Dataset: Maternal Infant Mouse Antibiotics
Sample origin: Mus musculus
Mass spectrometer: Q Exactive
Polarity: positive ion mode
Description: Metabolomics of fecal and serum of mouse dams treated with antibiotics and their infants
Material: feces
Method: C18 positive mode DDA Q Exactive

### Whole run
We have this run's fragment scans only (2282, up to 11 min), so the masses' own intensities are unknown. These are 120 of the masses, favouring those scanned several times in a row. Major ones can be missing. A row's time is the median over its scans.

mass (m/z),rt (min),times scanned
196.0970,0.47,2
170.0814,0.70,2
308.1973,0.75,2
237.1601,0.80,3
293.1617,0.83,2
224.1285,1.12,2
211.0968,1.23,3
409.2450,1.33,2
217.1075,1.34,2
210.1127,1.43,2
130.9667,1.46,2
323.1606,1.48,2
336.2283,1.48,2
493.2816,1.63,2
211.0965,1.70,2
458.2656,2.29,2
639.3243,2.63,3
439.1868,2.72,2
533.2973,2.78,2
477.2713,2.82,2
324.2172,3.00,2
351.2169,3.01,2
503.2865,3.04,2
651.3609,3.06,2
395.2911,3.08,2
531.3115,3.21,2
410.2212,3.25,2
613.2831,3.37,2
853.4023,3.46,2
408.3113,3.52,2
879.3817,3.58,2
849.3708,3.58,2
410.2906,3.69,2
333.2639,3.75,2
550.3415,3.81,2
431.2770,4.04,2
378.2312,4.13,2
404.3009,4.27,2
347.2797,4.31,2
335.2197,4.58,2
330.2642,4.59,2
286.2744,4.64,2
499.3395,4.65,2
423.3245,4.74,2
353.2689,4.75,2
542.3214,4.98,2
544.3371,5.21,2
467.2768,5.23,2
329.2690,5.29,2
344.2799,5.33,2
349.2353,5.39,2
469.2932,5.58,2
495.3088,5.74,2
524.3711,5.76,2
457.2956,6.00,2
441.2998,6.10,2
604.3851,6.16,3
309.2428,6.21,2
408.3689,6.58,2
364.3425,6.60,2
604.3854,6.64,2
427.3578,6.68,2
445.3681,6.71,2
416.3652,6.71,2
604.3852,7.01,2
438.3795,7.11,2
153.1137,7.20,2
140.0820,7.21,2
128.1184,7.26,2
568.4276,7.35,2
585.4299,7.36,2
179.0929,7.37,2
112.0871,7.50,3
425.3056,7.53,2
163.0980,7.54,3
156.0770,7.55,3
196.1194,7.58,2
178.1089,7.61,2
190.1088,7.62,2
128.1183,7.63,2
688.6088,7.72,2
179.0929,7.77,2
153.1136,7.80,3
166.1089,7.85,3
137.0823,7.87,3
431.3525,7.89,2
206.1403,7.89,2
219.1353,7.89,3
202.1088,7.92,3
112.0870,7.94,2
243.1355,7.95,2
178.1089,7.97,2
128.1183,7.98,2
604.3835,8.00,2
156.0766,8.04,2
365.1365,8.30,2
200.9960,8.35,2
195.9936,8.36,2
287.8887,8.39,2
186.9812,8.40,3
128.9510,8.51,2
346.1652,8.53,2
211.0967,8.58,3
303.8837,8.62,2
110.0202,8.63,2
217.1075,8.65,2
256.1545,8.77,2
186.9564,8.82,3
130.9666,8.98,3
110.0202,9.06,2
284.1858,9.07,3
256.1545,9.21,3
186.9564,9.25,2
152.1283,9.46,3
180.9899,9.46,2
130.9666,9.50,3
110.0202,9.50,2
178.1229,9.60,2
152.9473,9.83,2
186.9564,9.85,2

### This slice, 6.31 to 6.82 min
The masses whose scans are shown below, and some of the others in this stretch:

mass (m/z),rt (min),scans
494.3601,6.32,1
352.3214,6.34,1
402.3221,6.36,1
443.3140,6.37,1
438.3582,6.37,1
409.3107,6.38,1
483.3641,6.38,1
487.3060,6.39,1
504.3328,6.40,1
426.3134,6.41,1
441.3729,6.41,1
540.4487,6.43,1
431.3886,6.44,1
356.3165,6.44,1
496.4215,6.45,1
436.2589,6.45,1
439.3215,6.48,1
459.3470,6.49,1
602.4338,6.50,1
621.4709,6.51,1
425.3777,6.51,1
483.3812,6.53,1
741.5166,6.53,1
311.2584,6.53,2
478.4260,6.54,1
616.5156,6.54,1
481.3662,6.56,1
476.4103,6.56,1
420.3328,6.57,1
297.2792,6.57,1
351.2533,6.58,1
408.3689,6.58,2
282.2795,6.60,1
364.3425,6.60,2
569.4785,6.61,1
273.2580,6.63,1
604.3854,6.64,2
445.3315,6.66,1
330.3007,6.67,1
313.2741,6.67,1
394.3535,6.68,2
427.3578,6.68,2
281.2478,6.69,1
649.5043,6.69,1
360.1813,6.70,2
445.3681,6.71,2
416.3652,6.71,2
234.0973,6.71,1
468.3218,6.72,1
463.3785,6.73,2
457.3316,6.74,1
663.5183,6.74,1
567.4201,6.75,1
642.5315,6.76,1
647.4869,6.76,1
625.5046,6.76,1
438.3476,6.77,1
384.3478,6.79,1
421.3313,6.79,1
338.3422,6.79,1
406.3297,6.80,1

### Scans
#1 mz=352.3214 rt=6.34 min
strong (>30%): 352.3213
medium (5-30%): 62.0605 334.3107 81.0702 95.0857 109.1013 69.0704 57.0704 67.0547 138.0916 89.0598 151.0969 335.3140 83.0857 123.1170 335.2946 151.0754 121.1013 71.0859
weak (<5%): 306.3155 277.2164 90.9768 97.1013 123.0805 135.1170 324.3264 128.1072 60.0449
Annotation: [M+H]+ of NAE 20:2, C22H41NO2 (rule-based lipid annotation).
Annotated peaks:
352.3213: precursor
335.2946: C22H39O2+ (loss of NH3)
334.3107: C22H40NO+ (loss of H2O)
324.3264: C21H42NO+ (loss of CO)
306.3155: C21H40N+ (loss of CH2O2)
151.0754: C9H11O2+
138.0916: C8H12NO+
135.1170: C10H15+
128.1072: C7H14NO+
123.1170: C9H15+
123.0805: C8H11O+
109.1013: C8H13+
97.1013: C7H13+
95.0857: C7H11+
83.0857: C6H11+
81.0702: C6H9+
71.0859: C5H11+
69.0704: C5H9+
67.0547: C5H7+
62.0605: C2H8NO+
60.0449: C2H6NO+
57.0704: C4H9+

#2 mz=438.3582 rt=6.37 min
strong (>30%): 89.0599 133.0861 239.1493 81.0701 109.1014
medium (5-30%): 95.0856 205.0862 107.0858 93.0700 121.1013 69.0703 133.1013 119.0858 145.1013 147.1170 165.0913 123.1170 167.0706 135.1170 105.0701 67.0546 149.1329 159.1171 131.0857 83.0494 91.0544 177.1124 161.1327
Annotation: C26H48NO4+; most likely C26H44O4 as [M+NH4]+. No structure assigned. Confidence 0.78.
Annotated peaks:
205.0862: C12H13O3+
167.0706: C9H11O3+
165.0913: C10H13O2+
161.1327: C12H17+
159.1171: C12H15+
149.1329: C11H17+
147.1170: C11H15+
145.1013: C11H13+
135.1170: C10H15+
133.1013: C10H13+
131.0857: C10H11+
123.1170: C9H15+
119.0858: C9H11+
109.1014: C8H13+
107.0858: C8H11+
105.0701: C8H9+
95.0856: C7H11+
93.0700: C7H9+
91.0544: C7H7+
83.0494: C5H7O+
81.0701: C6H9+
69.0703: C5H9+
67.0546: C5H7+

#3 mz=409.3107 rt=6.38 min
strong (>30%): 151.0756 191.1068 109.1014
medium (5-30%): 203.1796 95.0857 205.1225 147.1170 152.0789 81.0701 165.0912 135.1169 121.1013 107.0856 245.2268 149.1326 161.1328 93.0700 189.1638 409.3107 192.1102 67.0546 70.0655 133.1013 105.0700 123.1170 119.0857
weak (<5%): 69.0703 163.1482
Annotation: Ion formula C28H41O2+; adduct and structure open. Confidence 0.99. Likely class: Prenol lipids.
Annotated peaks:
409.3107: precursor
245.2268: C18H29+
205.1225: C13H17O2+
203.1796: C15H23+
191.1068: C12H15O2+
189.1638: C14H21+
165.0912: C10H13O2+
163.1482: C12H19+
161.1328: C12H17+
151.0756: C9H11O2+
149.1326: C11H17+
147.1170: C11H15+
135.1169: C10H15+
133.1013: C10H13+
123.1170: C9H15+
119.0857: C9H11+
109.1014: C8H13+
107.0856: C8H11+
105.0700: C8H9+
95.0857: C7H11+
93.0700: C7H9+
81.0701: C6H9+
69.0703: C5H9+
67.0546: C5H7+

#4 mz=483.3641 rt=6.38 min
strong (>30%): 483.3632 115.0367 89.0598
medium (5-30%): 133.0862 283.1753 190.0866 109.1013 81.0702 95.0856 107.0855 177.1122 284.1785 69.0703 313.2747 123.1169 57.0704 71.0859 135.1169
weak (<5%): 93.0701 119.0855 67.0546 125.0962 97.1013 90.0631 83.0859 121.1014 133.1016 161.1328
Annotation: Small ions: 135.1169 C10H15+, 133.0862 C6H13O3+, 125.0962 C8H13O+, 123.1169 C9H15+, 119.0855 C9H11+, 109.1013 C8H13+, 107.0855 C8H11+, 95.0856 C7H11+, 93.0701 C7H9+, 89.0598 C4H9O2+, 81.0702 C6H9+, 71.0859 C5H11+, 69.0703 C5H9+, 67.0546 C5H7+, 57.0704 C4H9+. Commonly read as 133.0862 (polyethylene glycol unit), 89.0598 (polyethylene glycol unit), though other structures fit.

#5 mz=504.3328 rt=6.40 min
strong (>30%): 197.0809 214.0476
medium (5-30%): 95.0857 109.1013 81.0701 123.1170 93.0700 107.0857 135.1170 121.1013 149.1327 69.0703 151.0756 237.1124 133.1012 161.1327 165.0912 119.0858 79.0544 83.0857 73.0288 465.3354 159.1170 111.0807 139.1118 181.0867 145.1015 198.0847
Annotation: Ion formula C29H46NO6+; adduct and structure open. Confidence 0.92.
Annotated peaks:
237.1124: C13H17O4+
214.0476: C9H10O6+•
197.0809: C10H13O4+
181.0867: C10H13O3+
165.0912: C10H13O2+
161.1327: C12H17+
159.1170: C12H15+
151.0756: C9H11O2+
149.1327: C11H17+
145.1015: C11H13+
139.1118: C9H15O+
135.1170: C10H15+
133.1012: C10H13+
123.1170: C9H15+
119.0858: C9H11+
111.0807: C7H11O+
109.1013: C8H13+
107.0857: C8H11+
95.0857: C7H11+
93.0700: C7H9+
83.0857: C6H11+
81.0701: C6H9+
79.0544: C6H7+
73.0288: C3H5O2+
69.0703: C5H9+

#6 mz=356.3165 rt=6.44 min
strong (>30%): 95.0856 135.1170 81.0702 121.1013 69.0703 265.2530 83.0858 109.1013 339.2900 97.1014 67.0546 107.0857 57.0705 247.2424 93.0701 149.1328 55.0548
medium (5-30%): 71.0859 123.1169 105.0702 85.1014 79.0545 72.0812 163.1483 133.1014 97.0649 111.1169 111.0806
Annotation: C21H42NO3+; most likely C21H38O3 as [M+NH4]+. No structure assigned. Confidence 0.78.
Annotated peaks:
339.2900: C21H39O3+ (loss of NH3)
265.2530: C18H33O+ (loss of C3H9NO2)
247.2424: C18H31+
163.1483: C12H19+
149.1328: C11H17+
135.1170: C10H15+
133.1014: C10H13+
123.1169: C9H15+
111.1169: C8H15+
111.0806: C7H11O+
109.1013: C8H13+
107.0857: C8H11+
105.0702: C8H9+
97.1014: C7H13+
97.0649: C6H9O+
95.0856: C7H11+
93.0701: C7H9+
85.1014: C6H13+
83.0858: C6H11+
81.0702: C6H9+
79.0545: C6H7+
71.0859: C5H11+
69.0703: C5H9+
67.0546: C5H7+
57.0705: C4H9+
55.0548: C4H7+

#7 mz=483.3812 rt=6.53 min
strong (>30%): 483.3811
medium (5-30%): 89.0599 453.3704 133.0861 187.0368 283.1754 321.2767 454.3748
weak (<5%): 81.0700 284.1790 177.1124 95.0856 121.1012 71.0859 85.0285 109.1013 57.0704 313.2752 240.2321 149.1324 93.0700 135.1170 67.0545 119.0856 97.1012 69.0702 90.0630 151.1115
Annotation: C30H52NaO3+; most likely C30H52O3 as [M+Na]+. No structure assigned. Another ion of the same compound would help confirm this. Confidence 0.90.
Annotated peaks:
483.3811: precursor
453.3704: C29H50NaO2+ (loss of CH2O)
321.2767: C19H38NaO2+
313.2752: C19H37O3+
187.0368: C9H8NaO3+
151.1115: C10H15O+
149.1324: C11H17+
135.1170: C10H15+
119.0856: C9H11+
109.1013: C8H13+
97.1012: C7H13+
95.0856: C7H11+
93.0700: C7H9+
85.0285: C4H5O2+
81.0700: C6H9+
71.0859: C5H11+
69.0702: C5H9+
67.0545: C5H7+
57.0704: C4H9+

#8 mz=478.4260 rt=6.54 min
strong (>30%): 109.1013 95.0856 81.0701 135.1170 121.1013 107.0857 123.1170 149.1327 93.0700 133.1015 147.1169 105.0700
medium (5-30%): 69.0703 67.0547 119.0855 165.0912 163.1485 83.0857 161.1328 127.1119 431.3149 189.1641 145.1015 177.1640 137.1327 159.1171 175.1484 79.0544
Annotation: Appears at about the same time as scan 7, and together they fit one molecule, C30H52O3, as [M+Na]+ there and [M+NH4]+ here. The ion is then C30H56NO3+.
Annotated peaks:
189.1641: C14H21+
175.1484: C13H19+
165.0912: C10H13O2+
161.1328: C12H17+
159.1171: C12H15+
149.1327: C11H17+
147.1169: C11H15+
145.1015: C11H13+
135.1170: C10H15+
133.1015: C10H13+
123.1170: C9H15+
119.0855: C9H11+
109.1013: C8H13+
107.0857: C8H11+
105.0700: C8H9+
95.0856: C7H11+
93.0700: C7H9+
83.0857: C6H11+
81.0701: C6H9+
79.0544: C6H7+
69.0703: C5H9+
67.0547: C5H7+

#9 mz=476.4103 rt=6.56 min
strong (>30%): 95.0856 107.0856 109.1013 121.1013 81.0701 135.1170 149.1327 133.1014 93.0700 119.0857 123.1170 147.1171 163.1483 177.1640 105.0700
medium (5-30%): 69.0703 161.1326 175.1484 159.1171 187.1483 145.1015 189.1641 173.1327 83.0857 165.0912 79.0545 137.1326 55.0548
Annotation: C30H54NO3+; most likely C30H50O3 as [M+NH4]+. No structure assigned. Confidence 0.95. Likely class: Prenol lipids.
Annotated peaks:
189.1641: C14H21+
187.1483: C14H19+
177.1640: C13H21+
175.1484: C13H19+
173.1327: C13H17+
165.0912: C10H13O2+
163.1483: C12H19+
161.1326: C12H17+
159.1171: C12H15+
149.1327: C11H17+
147.1171: C11H15+
145.1015: C11H13+
137.1326: C10H17+
135.1170: C10H15+
133.1014: C10H13+
123.1170: C9H15+
119.0857: C9H11+
109.1013: C8H13+
107.0856: C8H11+
105.0700: C8H9+
95.0856: C7H11+
93.0700: C7H9+
83.0857: C6H11+
81.0701: C6H9+
79.0545: C6H7+
69.0703: C5H9+
55.0548: C4H7+

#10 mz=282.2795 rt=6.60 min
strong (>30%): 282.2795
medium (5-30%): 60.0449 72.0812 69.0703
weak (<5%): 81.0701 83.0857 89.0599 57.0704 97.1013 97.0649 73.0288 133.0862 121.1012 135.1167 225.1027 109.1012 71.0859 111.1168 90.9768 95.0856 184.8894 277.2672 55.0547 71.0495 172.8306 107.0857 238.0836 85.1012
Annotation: Ion formula C18H36NO+; adduct and structure open. Confidence 0.99.
Annotated peaks:
282.2795: precursor
135.1167: C10H15+
111.1168: C8H15+
109.1012: C8H13+
107.0857: C8H11+
97.1013: C7H13+
97.0649: C6H9O+
95.0856: C7H11+
85.1012: C6H13+
83.0857: C6H11+
81.0701: C6H9+
72.0812: C4H10N+
71.0859: C5H11+
71.0495: C4H7O+
69.0703: C5H9+
60.0449: C2H6NO+
57.0704: C4H9+
55.0547: C4H7+

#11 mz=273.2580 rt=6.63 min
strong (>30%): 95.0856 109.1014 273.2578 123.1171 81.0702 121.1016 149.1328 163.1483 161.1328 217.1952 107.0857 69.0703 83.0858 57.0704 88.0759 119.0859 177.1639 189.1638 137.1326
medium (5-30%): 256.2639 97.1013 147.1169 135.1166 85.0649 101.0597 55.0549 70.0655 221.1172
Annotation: Mass differences fit C4H8 to 217.1952. Small ions: 163.1483 C12H19+, 161.1328 C12H17+, 149.1328 C11H17+, 147.1169 C11H15+, 137.1326 C10H17+, 135.1166 C10H15+, 123.1171 C9H15+, 119.0859 C9H11+, 109.1014 C8H13+, 107.0857 C8H11+, 97.1013 C7H13+, 95.0856 C7H11+, 83.0858 C6H11+, 81.0702 C6H9+, 70.0655 C4H8N+, 69.0703 C5H9+, 57.0704 C4H9+. Commonly read as 70.0655 (proline immonium), though other structures fit.

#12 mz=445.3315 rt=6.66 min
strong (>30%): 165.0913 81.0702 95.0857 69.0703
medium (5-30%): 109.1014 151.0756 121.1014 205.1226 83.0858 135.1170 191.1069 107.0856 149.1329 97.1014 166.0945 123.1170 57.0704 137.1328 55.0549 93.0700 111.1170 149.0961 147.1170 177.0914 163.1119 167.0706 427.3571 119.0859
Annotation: Level 3: related to the [M+H]+ ion of Ergosterol peroxide, CC(C)C(C)C=CC(C)C1CCC2C1(C)CCC1C23C=CC2(CC(O)CCC12C)OO3, with +O (+15.9949 Da). (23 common, 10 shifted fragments) Ion C28H45O4+, neutral C28H44O4. The link is tentative.
Annotated peaks:
205.1226: C13H17O2+
191.1069: C12H15O2+
177.0914: C11H13O2+
165.0913: C10H13O2+
163.1119: C11H15O+
151.0756: C9H11O2+
149.1329: C11H17+
149.0961: C10H13O+
147.1170: C11H15+
137.1328: C10H17+
135.1170: C10H15+
123.1170: C9H15+
119.0859: C9H11+
109.1014: C8H13+
107.0856: C8H11+
97.1014: C7H13+
95.0857: C7H11+
93.0700: C7H9+
83.0858: C6H11+
81.0702: C6H9+
69.0703: C5H9+
57.0704: C4H9+
55.0549: C4H7+

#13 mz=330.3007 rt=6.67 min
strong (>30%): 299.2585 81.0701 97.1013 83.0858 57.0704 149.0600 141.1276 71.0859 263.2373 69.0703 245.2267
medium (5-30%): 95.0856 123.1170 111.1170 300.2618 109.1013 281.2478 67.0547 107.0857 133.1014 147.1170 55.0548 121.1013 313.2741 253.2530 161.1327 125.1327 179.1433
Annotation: Ion formula C19H40NO3+; adduct and structure open. Confidence 1.00.
Annotated peaks:
313.2741: C19H37O3+ (loss of NH3)
299.2585: C18H35O3+ (loss of CH5N)
281.2478: C18H33O2+
263.2373: C18H31O+
253.2530: C17H33O+ (loss of C2H7NO2)
245.2267: C18H29+
179.1433: C12H19O+
161.1327: C12H17+
147.1170: C11H15+
141.1276: C9H17O+
133.1014: C10H13+
125.1327: C9H17+
123.1170: C9H15+
111.1170: C8H15+
109.1013: C8H13+
107.0857: C8H11+
97.1013: C7H13+
95.0856: C7H11+
83.0858: C6H11+
81.0701: C6H9+
71.0859: C5H11+
69.0703: C5H9+
67.0547: C5H7+
57.0704: C4H9+
55.0548: C4H7+

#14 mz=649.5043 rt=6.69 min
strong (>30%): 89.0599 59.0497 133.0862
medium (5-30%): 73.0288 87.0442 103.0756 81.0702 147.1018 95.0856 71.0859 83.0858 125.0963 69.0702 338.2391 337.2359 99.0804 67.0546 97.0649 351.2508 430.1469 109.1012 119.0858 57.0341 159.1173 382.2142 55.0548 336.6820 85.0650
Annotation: Small ions: 159.1173 C12H15+, 147.1018 C7H15O3+, 133.0862 C6H13O3+, 125.0963 C8H13O+, 119.0858 C9H11+, 109.1012 C8H13+, 103.0756 C5H11O2+, 99.0804 C6H11O+, 97.0649 C6H9O+, 95.0856 C7H11+, 89.0599 C4H9O2+, 87.0442 C4H7O2+, 85.0650 C5H9O+, 83.0858 C6H11+, 81.0702 C6H9+, 73.0288 C3H5O2+, 71.0859 C5H11+, 69.0702 C5H9+, 67.0546 C5H7+, 59.0497 C3H7O+, 57.0341 C3H5O+, 55.0548 C4H7+. Commonly read as 133.0862 (polyethylene glycol unit), 89.0599 (polyethylene glycol unit), though other structures fit.

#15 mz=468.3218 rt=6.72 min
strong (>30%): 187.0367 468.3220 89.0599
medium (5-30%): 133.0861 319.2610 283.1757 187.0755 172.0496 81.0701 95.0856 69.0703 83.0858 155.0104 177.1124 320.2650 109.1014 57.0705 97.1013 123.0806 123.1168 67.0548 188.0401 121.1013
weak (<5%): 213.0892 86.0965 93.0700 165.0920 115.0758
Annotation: Small ions: 133.0861 C6H13O3+, 123.1168 C9H15+, 123.0806 C8H11O+, 109.1014 C8H13+, 97.1013 C7H13+, 95.0856 C7H11+, 89.0599 C4H9O2+, 83.0858 C6H11+, 81.0701 C6H9+, 69.0703 C5H9+, 67.0548 C5H7+, 57.0705 C4H9+. Commonly read as 133.0861 (polyethylene glycol unit), 89.0599 (polyethylene glycol unit), though other structures fit.

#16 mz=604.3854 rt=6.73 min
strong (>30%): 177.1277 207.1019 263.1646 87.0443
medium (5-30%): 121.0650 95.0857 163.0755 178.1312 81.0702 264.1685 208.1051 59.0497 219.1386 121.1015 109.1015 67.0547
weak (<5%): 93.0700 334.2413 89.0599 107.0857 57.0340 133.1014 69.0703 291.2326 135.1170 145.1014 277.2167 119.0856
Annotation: Likely Cc1cc(CCC(=O)OCCOCCOCCOC(=O)CCc2cc(C)c(O)c(C(C)(C)C)c2)cc(C(C)(C)C)c1O (C34H50O8, [M+NH4]+). Confidence 0.82. Likely class: Benzene and substituted derivatives.
Annotated peaks:
263.1646: C16H23O3+ (*CCOC(=O)CCc1cc(C)c(O)c(C(C)(C)C)c1)
219.1386: C14H19O2+ (*C(=O)CCc1cc(C)c(O)c(C(C)(C)C)c1)
207.1019: C12H15O3+
177.1277: C12H17O+ (*Cc1cc(C)c(O)c(C(C)(C)C)c1)
163.0755: C10H11O2+
133.1014: C10H13+
121.0650: C8H9O+
109.1015: C8H13+
107.0857: C8H11+
95.0857: C7H11+
93.0700: C7H9+
87.0443: C4H7O2+
81.0702: C6H9+
69.0703: C5H9+
67.0547: C5H7+
59.0497: C3H7O+
57.0340: C3H5O+
Candidates for C34H50O8 [M+NH4]+, with the chance of each:
Cc1cc(CCC(=O)OCCOCCOCCOC(=O)CCc2cc(C)c(O)c(C(C)(C)C)c2)cc(C(C)(C)C)c1O (0.82)
not listed (0.18)

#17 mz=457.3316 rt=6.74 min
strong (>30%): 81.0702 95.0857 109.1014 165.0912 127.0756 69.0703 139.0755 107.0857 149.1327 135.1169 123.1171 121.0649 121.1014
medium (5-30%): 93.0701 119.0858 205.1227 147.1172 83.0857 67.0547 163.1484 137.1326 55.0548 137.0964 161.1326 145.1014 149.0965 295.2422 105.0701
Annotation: Ion formula C29H45O4+; adduct and structure open. Confidence 0.94.
Annotated peaks:
295.2422: C22H31+
205.1227: C13H17O2+
165.0912: C10H13O2+
163.1484: C12H19+
161.1326: C12H17+
149.1327: C11H17+
149.0965: C10H13O+
147.1172: C11H15+
145.1014: C11H13+
139.0755: C8H11O2+
137.1326: C10H17+
137.0964: C9H13O+
135.1169: C10H15+
127.0756: C7H11O2+
123.1171: C9H15+
121.0649: C8H9O+
119.0858: C9H11+
109.1014: C8H13+
107.0857: C8H11+
105.0701: C8H9+
95.0857: C7H11+
93.0701: C7H9+
83.0857: C6H11+
81.0702: C6H9+
69.0703: C5H9+
67.0547: C5H7+
55.0548: C4H7+

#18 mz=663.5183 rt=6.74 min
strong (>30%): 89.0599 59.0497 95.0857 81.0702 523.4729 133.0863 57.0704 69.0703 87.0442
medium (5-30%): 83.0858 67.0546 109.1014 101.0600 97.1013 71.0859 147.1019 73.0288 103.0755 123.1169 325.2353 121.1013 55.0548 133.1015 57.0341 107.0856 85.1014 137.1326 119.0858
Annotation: Small ions: 147.1019 C7H15O3+, 137.1326 C10H17+, 133.1015 C10H13+, 133.0863 C6H13O3+, 123.1169 C9H15+, 119.0858 C9H11+, 109.1014 C8H13+, 107.0856 C8H11+, 103.0755 C5H11O2+, 101.0600 C5H9O2+, 97.1013 C7H13+, 95.0857 C7H11+, 89.0599 C4H9O2+, 87.0442 C4H7O2+, 85.1014 C6H13+, 83.0858 C6H11+, 81.0702 C6H9+, 73.0288 C3H5O2+, 71.0859 C5H11+, 69.0703 C5H9+, 67.0546 C5H7+, 59.0497 C3H7O+, 57.0704 C4H9+, 57.0341 C3H5O+, 55.0548 C4H7+. Commonly read as 133.0863 (polyethylene glycol unit), 89.0599 (polyethylene glycol unit), though other structures fit.

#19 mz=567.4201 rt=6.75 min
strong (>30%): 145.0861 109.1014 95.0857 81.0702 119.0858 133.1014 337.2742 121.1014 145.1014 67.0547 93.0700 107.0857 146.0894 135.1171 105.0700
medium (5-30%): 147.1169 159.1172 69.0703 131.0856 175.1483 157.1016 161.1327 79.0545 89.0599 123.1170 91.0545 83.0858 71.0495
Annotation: Ion formula probably C40H55O2+. Confidence 0.66.
Annotated peaks:
175.1483: C13H19+
161.1327: C12H17+
159.1172: C12H15+
157.1016: C12H13+
147.1169: C11H15+
145.1014: C11H13+
135.1171: C10H15+
133.1014: C10H13+
131.0856: C10H11+
123.1170: C9H15+
119.0858: C9H11+
109.1014: C8H13+
107.0857: C8H11+
105.0700: C8H9+
95.0857: C7H11+
93.0700: C7H9+
91.0545: C7H7+
83.0858: C6H11+
81.0702: C6H9+
79.0545: C6H7+
71.0495: C4H7O+
69.0703: C5H9+
67.0547: C5H7+

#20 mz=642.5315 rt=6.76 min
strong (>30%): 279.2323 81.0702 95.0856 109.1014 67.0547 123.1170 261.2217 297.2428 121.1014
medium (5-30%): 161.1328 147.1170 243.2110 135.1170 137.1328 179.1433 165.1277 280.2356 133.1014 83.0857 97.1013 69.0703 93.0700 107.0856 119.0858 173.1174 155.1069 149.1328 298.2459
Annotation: Ion formula probably C37H72NO7+. Confidence 0.52.
Annotated peaks:
297.2428: C18H33O3+
279.2323: C18H31O2+
261.2217: C18H29O+
243.2110: C18H27+
179.1433: C12H19O+
173.1174: C9H17O3+
165.1277: C11H17O+
161.1328: C12H17+
155.1069: C9H15O2+
149.1328: C11H17+
147.1170: C11H15+
137.1328: C10H17+
135.1170: C10H15+
133.1014: C10H13+
123.1170: C9H15+
119.0858: C9H11+
109.1014: C8H13+
107.0856: C8H11+
97.1013: C7H13+
95.0856: C7H11+
93.0700: C7H9+
83.0857: C6H11+
81.0702: C6H9+
69.0703: C5H9+
67.0547: C5H7+

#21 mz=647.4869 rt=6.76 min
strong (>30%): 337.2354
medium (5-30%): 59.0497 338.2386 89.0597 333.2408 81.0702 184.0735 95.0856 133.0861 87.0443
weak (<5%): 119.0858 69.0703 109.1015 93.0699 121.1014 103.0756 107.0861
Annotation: Small ions: 133.0861 C6H13O3+, 95.0856 C7H11+, 89.0597 C4H9O2+, 87.0443 C4H7O2+, 81.0702 C6H9+, 59.0497 C3H7O+. Candidate ion formulas, none certain: C37H68NaO7+, score 0.25.

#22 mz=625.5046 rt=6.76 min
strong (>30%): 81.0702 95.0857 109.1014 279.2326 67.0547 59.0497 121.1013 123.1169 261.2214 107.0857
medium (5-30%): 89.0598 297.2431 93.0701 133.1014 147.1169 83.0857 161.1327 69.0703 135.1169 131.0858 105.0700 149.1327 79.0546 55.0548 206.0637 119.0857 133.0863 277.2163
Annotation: Small ions: 161.1327 C12H17+, 149.1327 C11H17+, 147.1169 C11H15+, 135.1169 C10H15+, 133.1014 C10H13+, 133.0863 C6H13O3+, 131.0858 C10H11+, 123.1169 C9H15+, 119.0857 C9H11+, 109.1014 C8H13+, 107.0857 C8H11+, 105.0700 C8H9+, 95.0857 C7H11+, 93.0701 C7H9+, 89.0598 C4H9O2+, 83.0857 C6H11+, 81.0702 C6H9+, 79.0546 C6H7+, 69.0703 C5H9+, 67.0547 C5H7+, 59.0497 C3H7O+, 55.0548 C4H7+. Commonly read as 89.0598 (polyethylene glycol unit), though other structures fit.

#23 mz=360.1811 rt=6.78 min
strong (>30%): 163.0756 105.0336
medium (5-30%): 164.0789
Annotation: Tentatively Di(propylene glycol) dibenzoate, CC(COCC(C)OC(=O)c1ccccc1)OC(=O)c1ccccc1 (C20H22O5, [M+NH4]+). Confidence 0.63. Likely class: Benzene and substituted derivatives.
Annotated peaks:
163.0756: C10H11O2+
105.0336: C7H5O+
Candidates for C20H22O5 [M+NH4]+, with the chance of each:
Di(propylene glycol) dibenzoate, CC(COCC(C)OC(=O)c1ccccc1)OC(=O)c1ccccc1 (0.63)
2-(2-benzoyloxypropoxy)propyl benzoate, CC(COC(=O)c1ccccc1)OCC(C)OC(=O)c1ccccc1 (0.14)
2-(1-benzoyloxypropan-2-yloxy)propyl benzoate, CC(COC(=O)c1ccccc1)OC(C)COC(=O)c1ccccc1 (0.06)
3-(3-benzoyloxypropoxy)propyl benzoate, O=C(OCCCOCCCOC(=O)c1ccccc1)c1ccccc1 (0.04)
not listed (0.13)

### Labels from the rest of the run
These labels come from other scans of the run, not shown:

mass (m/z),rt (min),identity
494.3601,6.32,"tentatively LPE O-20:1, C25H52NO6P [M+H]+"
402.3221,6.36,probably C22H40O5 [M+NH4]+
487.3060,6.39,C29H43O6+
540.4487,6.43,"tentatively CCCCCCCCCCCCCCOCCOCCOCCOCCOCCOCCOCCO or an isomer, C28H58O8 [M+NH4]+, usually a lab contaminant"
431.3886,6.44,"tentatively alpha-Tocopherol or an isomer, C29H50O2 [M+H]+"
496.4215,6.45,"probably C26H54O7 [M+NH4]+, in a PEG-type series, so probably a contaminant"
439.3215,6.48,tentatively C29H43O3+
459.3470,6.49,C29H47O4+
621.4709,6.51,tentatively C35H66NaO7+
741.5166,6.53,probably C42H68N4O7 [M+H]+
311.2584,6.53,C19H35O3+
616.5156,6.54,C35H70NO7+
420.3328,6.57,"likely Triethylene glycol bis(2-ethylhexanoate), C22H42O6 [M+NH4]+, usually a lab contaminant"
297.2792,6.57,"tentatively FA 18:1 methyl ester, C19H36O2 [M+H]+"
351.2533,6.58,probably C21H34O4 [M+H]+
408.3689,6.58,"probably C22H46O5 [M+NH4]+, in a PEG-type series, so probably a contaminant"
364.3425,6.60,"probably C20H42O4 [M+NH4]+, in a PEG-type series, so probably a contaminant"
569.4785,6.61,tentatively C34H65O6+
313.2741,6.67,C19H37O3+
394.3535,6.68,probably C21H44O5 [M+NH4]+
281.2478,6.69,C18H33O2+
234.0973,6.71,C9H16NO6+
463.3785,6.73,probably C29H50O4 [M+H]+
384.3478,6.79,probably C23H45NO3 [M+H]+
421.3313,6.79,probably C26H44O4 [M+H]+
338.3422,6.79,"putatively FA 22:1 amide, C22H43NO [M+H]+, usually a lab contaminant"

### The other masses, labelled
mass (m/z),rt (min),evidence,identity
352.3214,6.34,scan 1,"NAE 20:2, C22H41NO2 [M+H]+"
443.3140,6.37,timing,probably [M+Na]+ of the molecule that gives 438.3582 (C26H44O4)
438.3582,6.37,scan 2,probably C26H44O4 [M+NH4]+
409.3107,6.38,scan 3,C28H41O2+
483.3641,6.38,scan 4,unlabelled
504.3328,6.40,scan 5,C29H46NO6+
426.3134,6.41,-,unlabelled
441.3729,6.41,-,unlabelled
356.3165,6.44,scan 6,probably C21H38O3 [M+NH4]+
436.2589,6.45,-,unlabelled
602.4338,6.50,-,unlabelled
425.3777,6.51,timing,probably [M+H-2H2O]+ of the molecule that gives 478.4260 (C30H52O3)
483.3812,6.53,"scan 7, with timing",probably [M+Na]+ of the molecule that gives 478.4260 (C30H52O3)
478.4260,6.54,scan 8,probably C30H52O3 [M+NH4]+
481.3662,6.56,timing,probably [M+Na]+ of the molecule that gives 476.4103 (C30H50O3)
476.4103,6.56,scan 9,probably C30H50O3 [M+NH4]+
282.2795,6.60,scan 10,C18H36NO+
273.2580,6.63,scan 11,unlabelled
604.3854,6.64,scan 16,"likely Cc1cc(CCC(=O)OCCOCCOCCOC(=O)CCc2cc(C)c(O)c(C(C)(C)C)c2)cc(C(C)(C)C)c1O, C34H50O8 [M+NH4]+, usually a lab contaminant"
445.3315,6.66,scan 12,probably C28H44O4 [M+H]+
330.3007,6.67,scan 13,C19H40NO3+
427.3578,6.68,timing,probably [M+H-2H2O]+ of the molecule that gives 463.3785 (C29H50O4)
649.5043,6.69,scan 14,unlabelled
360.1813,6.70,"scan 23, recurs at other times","tentatively Di(propylene glycol) dibenzoate, C20H22O5 [M+NH4]+, usually a lab contaminant (perhaps background, or a peak's tail)"
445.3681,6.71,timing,probably [M+H-H2O]+ of the molecule that gives 463.3785 (C29H50O4)
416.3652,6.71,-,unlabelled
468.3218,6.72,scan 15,unlabelled
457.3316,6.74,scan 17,C29H45O4+
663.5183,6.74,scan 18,unlabelled
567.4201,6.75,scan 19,tentatively C40H55O2+
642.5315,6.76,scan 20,tentatively C37H72NO7+
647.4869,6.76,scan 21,unlabelled
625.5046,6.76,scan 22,unlabelled
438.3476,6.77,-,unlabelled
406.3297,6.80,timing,probably [M+Na]+ of the molecule that gives 384.3478 (C23H45NO3)

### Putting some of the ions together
- At 6.37 min, 2 masses probably come from one molecule, C26H44O4: 438.3582 [M+NH4]+ and 443.3140 [M+Na]+.
- At 6.54 min, 3 masses probably come from one molecule, C30H52O3: 478.4260 [M+NH4]+, 483.3812 [M+Na]+ and 425.3777 [M+H-2H2O]+.
- At 6.56 min, 2 masses probably come from one molecule, C30H50O3: 476.4103 [M+NH4]+ and 481.3662 [M+Na]+.
- At 6.73 min, 3 masses probably come from one molecule, C29H50O4: 463.3785 [M+H]+, 445.3681 [M+H-H2O]+ and 427.3578 [M+H-2H2O]+.
- At 6.79 min, 2 masses probably come from one molecule, C23H45NO3: 384.3478 [M+H]+ and 406.3297 [M+Na]+.